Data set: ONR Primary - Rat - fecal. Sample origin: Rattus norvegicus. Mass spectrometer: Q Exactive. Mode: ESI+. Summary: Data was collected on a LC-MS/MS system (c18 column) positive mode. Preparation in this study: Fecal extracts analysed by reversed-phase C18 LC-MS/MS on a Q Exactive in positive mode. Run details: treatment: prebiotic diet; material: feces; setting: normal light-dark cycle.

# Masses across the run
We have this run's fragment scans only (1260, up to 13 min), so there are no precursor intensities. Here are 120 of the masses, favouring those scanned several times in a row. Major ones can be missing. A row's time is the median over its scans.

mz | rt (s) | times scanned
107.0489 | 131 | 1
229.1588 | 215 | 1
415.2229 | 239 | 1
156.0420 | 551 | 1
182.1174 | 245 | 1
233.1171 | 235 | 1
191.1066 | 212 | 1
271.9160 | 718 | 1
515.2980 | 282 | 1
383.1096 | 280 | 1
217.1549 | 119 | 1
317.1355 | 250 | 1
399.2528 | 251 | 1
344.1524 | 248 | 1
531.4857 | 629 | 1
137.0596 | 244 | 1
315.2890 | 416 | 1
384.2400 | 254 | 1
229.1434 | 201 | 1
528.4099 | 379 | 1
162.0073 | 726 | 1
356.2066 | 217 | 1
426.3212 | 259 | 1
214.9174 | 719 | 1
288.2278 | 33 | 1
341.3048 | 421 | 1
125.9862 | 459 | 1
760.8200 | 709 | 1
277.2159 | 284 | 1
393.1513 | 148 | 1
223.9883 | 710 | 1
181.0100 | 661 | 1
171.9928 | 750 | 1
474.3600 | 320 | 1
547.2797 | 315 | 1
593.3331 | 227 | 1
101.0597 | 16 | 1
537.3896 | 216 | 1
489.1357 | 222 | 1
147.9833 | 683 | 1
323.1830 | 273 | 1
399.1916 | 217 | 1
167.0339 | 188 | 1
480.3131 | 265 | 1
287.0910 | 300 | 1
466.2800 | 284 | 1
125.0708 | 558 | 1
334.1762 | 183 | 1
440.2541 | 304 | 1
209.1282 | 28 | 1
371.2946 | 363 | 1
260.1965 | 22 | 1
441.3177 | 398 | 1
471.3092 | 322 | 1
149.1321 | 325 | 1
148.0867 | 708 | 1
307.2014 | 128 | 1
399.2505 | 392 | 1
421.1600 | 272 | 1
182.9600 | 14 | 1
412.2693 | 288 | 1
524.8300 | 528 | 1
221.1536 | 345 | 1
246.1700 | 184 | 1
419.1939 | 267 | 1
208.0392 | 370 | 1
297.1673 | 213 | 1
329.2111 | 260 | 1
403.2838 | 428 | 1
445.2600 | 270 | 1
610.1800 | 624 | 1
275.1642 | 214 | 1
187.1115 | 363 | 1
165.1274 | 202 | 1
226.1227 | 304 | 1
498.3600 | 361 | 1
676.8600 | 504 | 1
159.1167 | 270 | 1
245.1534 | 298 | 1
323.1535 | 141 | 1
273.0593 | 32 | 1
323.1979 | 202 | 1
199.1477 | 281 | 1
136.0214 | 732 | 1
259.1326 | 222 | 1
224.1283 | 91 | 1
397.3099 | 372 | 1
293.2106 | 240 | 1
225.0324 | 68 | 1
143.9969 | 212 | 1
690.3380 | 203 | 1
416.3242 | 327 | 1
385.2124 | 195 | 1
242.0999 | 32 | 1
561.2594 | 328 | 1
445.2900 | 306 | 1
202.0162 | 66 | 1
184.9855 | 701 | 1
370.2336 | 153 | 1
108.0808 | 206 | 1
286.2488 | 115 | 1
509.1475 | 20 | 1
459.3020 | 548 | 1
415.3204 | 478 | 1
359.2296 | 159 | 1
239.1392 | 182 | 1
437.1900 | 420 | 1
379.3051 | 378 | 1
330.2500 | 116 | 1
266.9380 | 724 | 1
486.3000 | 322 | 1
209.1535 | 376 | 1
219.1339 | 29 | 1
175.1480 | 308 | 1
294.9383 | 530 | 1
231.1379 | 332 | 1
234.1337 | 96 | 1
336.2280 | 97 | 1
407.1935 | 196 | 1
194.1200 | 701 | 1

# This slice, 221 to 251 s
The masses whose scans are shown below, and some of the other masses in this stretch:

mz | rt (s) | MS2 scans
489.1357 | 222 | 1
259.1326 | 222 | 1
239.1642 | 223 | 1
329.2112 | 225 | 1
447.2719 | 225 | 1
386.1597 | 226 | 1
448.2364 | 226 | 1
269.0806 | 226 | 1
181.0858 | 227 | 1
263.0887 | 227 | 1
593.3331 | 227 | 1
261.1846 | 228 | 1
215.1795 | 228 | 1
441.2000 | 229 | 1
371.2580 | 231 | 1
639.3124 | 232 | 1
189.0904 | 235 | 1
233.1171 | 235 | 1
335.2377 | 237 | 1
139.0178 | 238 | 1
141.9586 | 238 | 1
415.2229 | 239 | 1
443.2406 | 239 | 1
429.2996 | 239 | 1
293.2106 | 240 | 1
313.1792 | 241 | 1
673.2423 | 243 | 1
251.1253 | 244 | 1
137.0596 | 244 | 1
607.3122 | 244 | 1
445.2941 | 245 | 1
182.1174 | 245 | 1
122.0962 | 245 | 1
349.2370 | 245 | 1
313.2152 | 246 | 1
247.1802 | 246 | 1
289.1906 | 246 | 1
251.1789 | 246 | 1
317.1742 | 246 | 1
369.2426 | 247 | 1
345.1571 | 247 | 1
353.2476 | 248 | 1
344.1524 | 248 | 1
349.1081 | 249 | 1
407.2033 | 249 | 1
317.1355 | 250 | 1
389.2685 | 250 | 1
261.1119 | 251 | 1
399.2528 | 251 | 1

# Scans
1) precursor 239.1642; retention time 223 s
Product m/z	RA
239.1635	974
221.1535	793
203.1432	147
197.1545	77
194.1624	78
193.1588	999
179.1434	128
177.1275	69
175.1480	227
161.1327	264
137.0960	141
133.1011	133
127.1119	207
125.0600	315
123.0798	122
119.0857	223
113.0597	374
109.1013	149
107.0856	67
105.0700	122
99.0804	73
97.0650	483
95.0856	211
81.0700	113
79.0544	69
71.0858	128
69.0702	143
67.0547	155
Ion formula C14H23O3+; adduct and structure open. Confidence 1.00.
Peaks: m/z 239.1635 C14H23O3+ precursor; m/z 221.1535 C14H21O2+; m/z 203.1432 C14H19O+; m/z 197.1545 C12H21O2+; m/z 193.1588 C13H21O+; m/z 179.1434 C12H19O+; m/z 177.1275 C12H17O+; m/z 175.1480 C13H19+; m/z 161.1327 C12H17+; m/z 137.0960 C9H13O+; m/z 133.1011 C10H13+; m/z 127.1119 C8H15O+; m/z 125.0600 C7H9O2+; m/z 123.0798 C8H11O+; m/z 119.0857 C9H11+; m/z 113.0597 C6H9O2+; m/z 109.1013 C8H13+; m/z 107.0856 C8H11+; m/z 105.0700 C8H9+; m/z 99.0804 C6H11O+; m/z 97.0650 C6H9O+; m/z 95.0856 C7H11+; m/z 81.0700 C6H9+; m/z 79.0544 C6H7+; m/z 71.0858 C5H11+; m/z 69.0702 C5H9+; m/z 67.0547 C5H7+
Structure candidates for C14H22O3 [M+H]+, most likely first: 3,4-Dimethyl-5-pentyl-2-furanpropanoic acid, CCCCCc1oc(CCC(=O)O)c(C)c1C 7%; something else 93%

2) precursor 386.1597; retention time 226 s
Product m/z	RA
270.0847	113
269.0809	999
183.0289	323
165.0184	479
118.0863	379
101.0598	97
Tentative composition C21H24NO6+. Confidence 0.80.
Peaks: m/z 269.0809 C16H13O4+; m/z 183.0289 C8H7O5+; m/z 165.0184 C8H5O4+; m/z 118.0863 C5H12NO2+; m/z 101.0598 C5H9O2+

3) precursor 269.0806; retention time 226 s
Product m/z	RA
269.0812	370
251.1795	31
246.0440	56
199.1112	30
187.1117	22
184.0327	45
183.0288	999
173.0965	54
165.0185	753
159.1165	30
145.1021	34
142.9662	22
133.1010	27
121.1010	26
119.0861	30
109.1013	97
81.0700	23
Tentative composition C16H13O4+.

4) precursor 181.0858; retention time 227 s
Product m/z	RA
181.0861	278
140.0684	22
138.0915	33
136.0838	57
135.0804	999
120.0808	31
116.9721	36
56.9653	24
Likely formula C10H12O3 ([M+H]+, ion C10H13O3+). Confidence 0.96.
Peaks: m/z 181.0861 C10H13O3+ precursor; m/z 135.0804 C9H11O+

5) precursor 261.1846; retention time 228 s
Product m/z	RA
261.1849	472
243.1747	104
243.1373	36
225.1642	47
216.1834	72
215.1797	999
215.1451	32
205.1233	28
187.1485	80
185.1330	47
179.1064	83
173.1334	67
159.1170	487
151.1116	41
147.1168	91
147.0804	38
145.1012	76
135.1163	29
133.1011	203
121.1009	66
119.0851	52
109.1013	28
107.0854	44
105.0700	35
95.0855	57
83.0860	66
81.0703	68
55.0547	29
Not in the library, but it fragments like (5xi,9xi,13alpha)-Pimara-7,15-dien-18-oic acid (C=CC1(C)CCC2C(=CCC3C(C)(C(=O)O)CCCC23C)C1) offset by -42.0470 = -C3H6. That gives C17H24O2 ([M+H]+). Treat the relationship as a lead only.
Peaks: m/z 261.1849 C17H25O2+ precursor; m/z 243.1747 C17H23O+; m/z 225.1642 C17H21+; m/z 215.1797 C16H23+; m/z 205.1233 C13H17O2+; m/z 187.1485 C14H19+; m/z 185.1330 C14H17+; m/z 179.1064 C11H15O2+; m/z 173.1334 C13H17+; m/z 159.1170 C12H15+; m/z 151.1116 C10H15O+; m/z 147.1168 C11H15+; m/z 147.0804 C10H11O+; m/z 145.1012 C11H13+; m/z 135.1163 C10H15+; m/z 133.1011 C10H13+; m/z 121.1009 C9H13+; m/z 119.0851 C9H11+; m/z 109.1013 C8H13+; m/z 107.0854 C8H11+; m/z 105.0700 C8H9+; m/z 95.0855 C7H11+; m/z 83.0860 C6H11+; m/z 81.0703 C6H9+

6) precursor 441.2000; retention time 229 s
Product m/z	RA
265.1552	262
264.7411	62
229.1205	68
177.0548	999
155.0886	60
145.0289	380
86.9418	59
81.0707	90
Likely Diferuloyl putrescine, COc1cc(C=CC(=O)NCCCCNC(=O)C=Cc2ccc(O)c(OC)c2)ccc1O (C24H28N2O6, [M+H]+). Confidence 0.83. Likely class: Cinnamic acids and derivatives.
Peaks: m/z 265.1552 C14H21N2O3+; m/z 177.0548 C10H9O3+ feruloyl acylium; m/z 145.0289 C9H5O2+; m/z 81.0707 C6H9+
Structure candidates for C24H28N2O6 [M+H]+, most likely first: Diferuloyl putrescine, COc1cc(C=CC(=O)NCCCCNC(=O)C=Cc2ccc(O)c(OC)c2)ccc1O 83%; something else 17%

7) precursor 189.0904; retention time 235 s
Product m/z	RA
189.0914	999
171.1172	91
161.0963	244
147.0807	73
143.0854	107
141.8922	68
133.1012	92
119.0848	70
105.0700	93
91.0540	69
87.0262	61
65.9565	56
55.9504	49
Ion formula C12H13O2+; adduct and structure open. Confidence 1.00.
Peaks: m/z 189.0914 C12H13O2+ precursor; m/z 161.0963 C11H13O+; m/z 147.0807 C10H11O+; m/z 143.0854 C11H11+; m/z 133.1012 C10H13+; m/z 119.0848 C9H11+; m/z 105.0700 C8H9+; m/z 91.0540 C7H7+

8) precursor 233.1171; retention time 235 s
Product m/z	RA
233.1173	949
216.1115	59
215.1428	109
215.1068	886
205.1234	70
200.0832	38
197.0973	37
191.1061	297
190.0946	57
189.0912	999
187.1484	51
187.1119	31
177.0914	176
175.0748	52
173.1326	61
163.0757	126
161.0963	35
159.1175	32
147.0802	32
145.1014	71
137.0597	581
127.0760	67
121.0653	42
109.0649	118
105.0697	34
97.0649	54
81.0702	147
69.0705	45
Ion formula C14H17O3+; adduct and structure open. Confidence 1.00.
Peaks: m/z 233.1173 C14H17O3+ precursor; m/z 215.1068 C14H15O2+; m/z 205.1234 C13H17O2+; m/z 191.1061 C12H15O2+; m/z 189.0912 C12H13O2+; m/z 177.0914 C11H13O2+; m/z 175.0748 C11H11O2+; m/z 163.0757 C10H11O2+; m/z 145.1014 C11H13+; m/z 137.0597 C8H9O2+; m/z 127.0760 C7H11O2+; m/z 121.0653 C8H9O+; m/z 109.0649 C7H9O+; m/z 97.0649 C6H9O+; m/z 81.0702 C6H9+; m/z 69.0705 C5H9+

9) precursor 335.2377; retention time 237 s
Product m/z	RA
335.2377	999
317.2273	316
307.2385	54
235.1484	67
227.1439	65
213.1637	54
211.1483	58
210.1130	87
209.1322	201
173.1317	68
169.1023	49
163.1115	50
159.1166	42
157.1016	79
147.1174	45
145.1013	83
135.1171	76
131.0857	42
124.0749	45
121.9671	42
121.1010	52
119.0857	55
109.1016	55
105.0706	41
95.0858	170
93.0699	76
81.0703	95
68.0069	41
Ion formula C24H31O+; adduct and structure open. Confidence 0.97.
Peaks: m/z 335.2377 C24H31O+ precursor; m/z 317.2273 C24H29+; m/z 235.1484 C18H19+; m/z 227.1439 C16H19O+; m/z 213.1637 C16H21+; m/z 211.1483 C16H19+; m/z 209.1322 C16H17+; m/z 173.1317 C13H17+; m/z 163.1115 C11H15O+; m/z 159.1166 C12H15+; m/z 157.1016 C12H13+; m/z 147.1174 C11H15+; m/z 145.1013 C11H13+; m/z 135.1171 C10H15+; m/z 131.0857 C10H11+; m/z 121.1010 C9H13+; m/z 119.0857 C9H11+; m/z 109.1016 C8H13+; m/z 105.0706 C8H9+; m/z 95.0858 C7H11+; m/z 93.0699 C7H9+; m/z 81.0703 C6H9+

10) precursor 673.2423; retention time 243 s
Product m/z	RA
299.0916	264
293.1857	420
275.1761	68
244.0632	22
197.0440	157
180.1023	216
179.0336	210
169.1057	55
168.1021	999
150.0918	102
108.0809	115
Candidate ion formulas, none certain: C33H41N2O11S+ 0.26. Fragments with one fitting formula: 150.0918 C9H12NO+, 108.0809 C7H10N+.

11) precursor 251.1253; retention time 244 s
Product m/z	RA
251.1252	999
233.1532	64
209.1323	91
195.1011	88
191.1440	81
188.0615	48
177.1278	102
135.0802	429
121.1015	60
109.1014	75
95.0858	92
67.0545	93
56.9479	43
Tentative composition C12H20NaO4+. Confidence 0.70.
Peaks: m/z 251.1252 C12H20NaO4+ precursor; m/z 195.1011 C11H15O3+; m/z 177.1278 C12H17O+; m/z 135.0802 C9H11O+; m/z 121.1015 C9H13+; m/z 109.1014 C8H13+; m/z 95.0858 C7H11+; m/z 67.0545 C5H7+

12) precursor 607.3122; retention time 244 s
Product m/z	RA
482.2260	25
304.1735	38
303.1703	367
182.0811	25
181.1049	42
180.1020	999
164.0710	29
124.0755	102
Tentative composition C33H43N4O7+. Confidence 0.89. Likely class: Tetrapyrroles and derivatives.
Peaks: m/z 303.1703 C17H23N2O3+; m/z 180.1020 C10H14NO2+; m/z 124.0755 C7H10NO+

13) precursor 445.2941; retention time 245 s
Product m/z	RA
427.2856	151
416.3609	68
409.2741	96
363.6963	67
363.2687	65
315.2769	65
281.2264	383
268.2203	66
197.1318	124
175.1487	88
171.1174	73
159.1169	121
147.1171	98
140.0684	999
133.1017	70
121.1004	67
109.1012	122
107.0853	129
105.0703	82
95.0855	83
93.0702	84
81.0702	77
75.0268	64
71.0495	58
Ion formula C27H41O5+; adduct and structure open. Confidence 0.90.
Peaks: m/z 427.2856 C27H39O4+; m/z 409.2741 C27H37O3+; m/z 363.2687 C26H35O+; m/z 281.2264 C21H29+; m/z 197.1318 C15H17+; m/z 175.1487 C13H19+; m/z 171.1174 C13H15+; m/z 159.1169 C12H15+; m/z 147.1171 C11H15+; m/z 133.1017 C10H13+; m/z 121.1004 C9H13+; m/z 109.1012 C8H13+; m/z 107.0853 C8H11+; m/z 105.0703 C8H9+; m/z 95.0855 C7H11+; m/z 93.0702 C7H9+; m/z 81.0702 C6H9+; m/z 71.0495 C4H7O+
Structure candidates for C27H40O5 [M+H]+, most likely first: CC1COC2(OC3CC4C5CCC6CC(O)CCC6(C)C5CC(=O)C4(C)C3C2C)C(=O)C1 10%; CC1COC2(OC3CC4C5CC(=O)C6CC(O)CCC6(C)C5CCC4(C)C3C2C)C(=O)C1 8%; something else 82%

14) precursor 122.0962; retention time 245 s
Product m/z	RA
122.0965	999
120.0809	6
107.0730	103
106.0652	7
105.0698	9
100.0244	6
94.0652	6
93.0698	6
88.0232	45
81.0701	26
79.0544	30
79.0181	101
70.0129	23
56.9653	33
Likely formula C8H11N ([M+H]+, ion C8H12N+).

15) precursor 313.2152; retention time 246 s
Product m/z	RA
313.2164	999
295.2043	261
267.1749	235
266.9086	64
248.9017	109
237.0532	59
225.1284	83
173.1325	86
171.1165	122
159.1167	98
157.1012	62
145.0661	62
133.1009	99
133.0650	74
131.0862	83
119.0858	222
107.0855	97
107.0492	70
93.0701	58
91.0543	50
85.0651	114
Ion formula C21H29O2+; adduct and structure open. A better scan would help confirm this. Confidence 0.96.
Peaks: m/z 313.2164 C21H29O2+ precursor; m/z 267.1749 C19H23O+; m/z 225.1284 C16H17O+; m/z 173.1325 C13H17+; m/z 171.1165 C13H15+; m/z 159.1167 C12H15+; m/z 157.1012 C12H13+; m/z 133.1009 C10H13+; m/z 133.0650 C9H9O+; m/z 131.0862 C10H11+; m/z 119.0858 C9H11+; m/z 107.0855 C8H11+; m/z 107.0492 C7H7O+; m/z 93.0701 C7H9+; m/z 91.0543 C7H7+; m/z 85.0651 C5H9O+

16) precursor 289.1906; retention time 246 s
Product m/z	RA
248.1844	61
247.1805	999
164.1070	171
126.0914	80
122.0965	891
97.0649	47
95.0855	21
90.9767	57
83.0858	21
Ion formula C17H25N2O2+; adduct and structure open. Confidence 0.97.
Peaks: m/z 247.1805 C15H23N2O+; m/z 164.1070 C10H14NO+; m/z 126.0914 C7H12NO+; m/z 122.0965 C8H12N+; m/z 97.0649 C6H9O+

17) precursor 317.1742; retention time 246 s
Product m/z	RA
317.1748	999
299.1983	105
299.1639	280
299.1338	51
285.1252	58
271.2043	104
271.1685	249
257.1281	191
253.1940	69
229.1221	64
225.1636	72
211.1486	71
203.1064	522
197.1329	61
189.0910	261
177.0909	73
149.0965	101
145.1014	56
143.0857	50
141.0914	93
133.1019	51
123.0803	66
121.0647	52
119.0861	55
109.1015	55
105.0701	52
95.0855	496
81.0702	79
Ion formula C19H25O4+; adduct and structure open. Confidence 0.92.
Peaks: m/z 317.1748 C19H25O4+ precursor; m/z 299.1639 C19H23O3+; m/z 271.1685 C18H23O2+; m/z 229.1221 C15H17O2+; m/z 225.1636 C17H21+; m/z 211.1486 C16H19+; m/z 203.1064 C13H15O2+; m/z 197.1329 C15H17+; m/z 189.0910 C12H13O2+; m/z 177.0909 C11H13O2+; m/z 149.0965 C10H13O+; m/z 145.1014 C11H13+; m/z 143.0857 C11H11+; m/z 141.0914 C8H13O2+; m/z 133.1019 C10H13+; m/z 123.0803 C8H11O+; m/z 121.0647 C8H9O+; m/z 119.0861 C9H11+; m/z 109.1015 C8H13+; m/z 105.0701 C8H9+; m/z 95.0855 C7H11+; m/z 81.0702 C6H9+

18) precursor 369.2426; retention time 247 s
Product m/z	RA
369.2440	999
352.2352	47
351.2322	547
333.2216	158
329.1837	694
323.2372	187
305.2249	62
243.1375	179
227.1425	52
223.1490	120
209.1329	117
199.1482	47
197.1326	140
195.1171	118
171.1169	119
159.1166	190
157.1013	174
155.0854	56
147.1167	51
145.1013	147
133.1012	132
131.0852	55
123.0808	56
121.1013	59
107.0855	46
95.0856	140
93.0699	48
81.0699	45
Ion formula C24H33O3+; adduct and structure open. Confidence 0.92. Likely class: Steroids and steroid derivatives.
Peaks: m/z 369.2440 C24H33O3+ precursor; m/z 351.2322 C24H31O2+; m/z 333.2216 C24H29O+; m/z 323.2372 C23H31O+; m/z 243.1375 C16H19O2+; m/z 227.1425 C16H19O+; m/z 223.1490 C17H19+; m/z 209.1329 C16H17+; m/z 199.1482 C15H19+; m/z 197.1326 C15H17+; m/z 195.1171 C15H15+; m/z 171.1169 C13H15+; m/z 159.1166 C12H15+; m/z 157.1013 C12H13+; m/z 155.0854 C12H11+; m/z 147.1167 C11H15+; m/z 145.1013 C11H13+; m/z 133.1012 C10H13+; m/z 131.0852 C10H11+; m/z 123.0808 C8H11O+; m/z 121.1013 C9H13+; m/z 107.0855 C8H11+; m/z 95.0856 C7H11+; m/z 93.0699 C7H9+; m/z 81.0699 C6H9+

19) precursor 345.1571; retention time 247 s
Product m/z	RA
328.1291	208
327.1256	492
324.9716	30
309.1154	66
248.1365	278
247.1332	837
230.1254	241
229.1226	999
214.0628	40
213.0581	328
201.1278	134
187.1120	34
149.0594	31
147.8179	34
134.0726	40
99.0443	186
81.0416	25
Tentative composition C16H26NO5S+. What was isolated is the M+1 isotope of that ion. Confidence 0.68.

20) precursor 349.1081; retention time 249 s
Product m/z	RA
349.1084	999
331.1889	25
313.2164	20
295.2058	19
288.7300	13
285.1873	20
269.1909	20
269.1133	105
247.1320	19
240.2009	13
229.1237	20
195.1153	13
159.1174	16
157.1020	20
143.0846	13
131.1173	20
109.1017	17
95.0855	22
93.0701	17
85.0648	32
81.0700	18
Ion formula C16H22NaO5S+; adduct and structure open. A better scan would help confirm this.

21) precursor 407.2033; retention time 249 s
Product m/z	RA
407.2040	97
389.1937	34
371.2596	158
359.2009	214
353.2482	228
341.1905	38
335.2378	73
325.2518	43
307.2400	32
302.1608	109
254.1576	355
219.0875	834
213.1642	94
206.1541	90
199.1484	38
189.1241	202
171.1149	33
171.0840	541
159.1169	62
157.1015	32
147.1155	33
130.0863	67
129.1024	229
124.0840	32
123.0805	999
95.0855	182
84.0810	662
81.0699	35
Likely formula C18H34N2O4S2 ([M+H]+, ion C18H35N2O4S2+). Confidence 0.91. Likely class: Carboxylic acids and derivatives.
Peaks: m/z 407.2040 C18H35N2O4S2+ precursor; m/z 359.2009 C17H31N2O4S+; m/z 335.2378 C16H35N2O3S+; m/z 302.1608 C15H28NOS2+; m/z 254.1576 C14H24NOS+; m/z 219.0875 C10H19OS2+; m/z 213.1642 C16H21+; m/z 206.1541 C13H20NO+; m/z 189.1241 C8H17N2O3+; m/z 171.0840 C9H15OS+; m/z 159.1169 C12H15+; m/z 130.0863 C6H12NO2+; m/z 129.1024 C6H13N2O+; m/z 123.0805 C8H11O+; m/z 95.0855 C7H11+; m/z 84.0810 C5H10N+
Structure candidates for C18H34N2O4S2 [M+H]+, most likely first: CSCCC(CCCCC(=O)NCCCCC(NC(C)=O)C(=O)O)SC (in silico) 12%; something else 88%

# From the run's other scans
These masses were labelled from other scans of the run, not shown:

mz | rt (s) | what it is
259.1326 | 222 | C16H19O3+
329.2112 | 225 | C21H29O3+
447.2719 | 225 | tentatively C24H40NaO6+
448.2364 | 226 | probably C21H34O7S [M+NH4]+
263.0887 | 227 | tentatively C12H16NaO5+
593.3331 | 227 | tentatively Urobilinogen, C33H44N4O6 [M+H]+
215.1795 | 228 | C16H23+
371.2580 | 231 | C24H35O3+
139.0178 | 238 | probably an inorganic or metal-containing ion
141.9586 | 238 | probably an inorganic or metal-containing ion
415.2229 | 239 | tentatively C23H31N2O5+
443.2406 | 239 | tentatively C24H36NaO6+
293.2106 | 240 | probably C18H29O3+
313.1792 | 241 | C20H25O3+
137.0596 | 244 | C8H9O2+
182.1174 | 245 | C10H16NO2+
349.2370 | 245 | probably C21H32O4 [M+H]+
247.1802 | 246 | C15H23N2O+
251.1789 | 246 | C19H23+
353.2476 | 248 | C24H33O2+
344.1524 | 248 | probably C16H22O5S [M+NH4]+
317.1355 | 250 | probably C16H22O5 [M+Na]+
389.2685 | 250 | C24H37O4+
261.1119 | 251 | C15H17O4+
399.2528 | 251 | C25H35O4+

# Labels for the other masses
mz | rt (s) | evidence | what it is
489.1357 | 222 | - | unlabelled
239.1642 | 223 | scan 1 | C14H23O3+
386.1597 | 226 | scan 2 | tentatively C21H24NO6+
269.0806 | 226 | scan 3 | tentatively C16H13O4+
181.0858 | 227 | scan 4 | probably C10H12O3 [M+H]+
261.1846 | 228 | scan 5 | probably C17H24O2 [M+H]+
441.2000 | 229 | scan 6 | likely Diferuloyl putrescine, C24H28N2O6 [M+H]+
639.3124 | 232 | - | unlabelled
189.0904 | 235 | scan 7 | C12H13O2+
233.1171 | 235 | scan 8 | C14H17O3+
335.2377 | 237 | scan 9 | C24H31O+
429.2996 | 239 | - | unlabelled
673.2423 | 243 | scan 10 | unlabelled
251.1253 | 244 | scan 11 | tentatively C12H20NaO4+
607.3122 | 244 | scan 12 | tentatively C33H43N4O7+
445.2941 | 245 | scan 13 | C27H41O5+
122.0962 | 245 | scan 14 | probably C8H11N [M+H]+
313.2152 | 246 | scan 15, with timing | probably [M+H-2H2O]+ of the molecule that gives 349.2370 (C21H32O4)
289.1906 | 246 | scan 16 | C17H25N2O2+
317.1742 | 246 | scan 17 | C19H25O4+
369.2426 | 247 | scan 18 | C24H33O3+
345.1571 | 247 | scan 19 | perhaps an isotope peak of C16H26NO5S+
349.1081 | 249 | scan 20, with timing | probably [M+Na]+ of the molecule that gives 344.1524 (C16H22O5S)
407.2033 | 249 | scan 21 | probably C18H34N2O4S2 [M+H]+

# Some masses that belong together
- At 245 s, 2 masses probably come from one molecule, C21H32O4: 349.2370 [M+H]+ and 313.2152 [M+H-2H2O]+.
- At 248 s, 2 masses probably come from one molecule, C16H22O5S: 344.1524 [M+NH4]+ and 349.1081 [M+Na]+.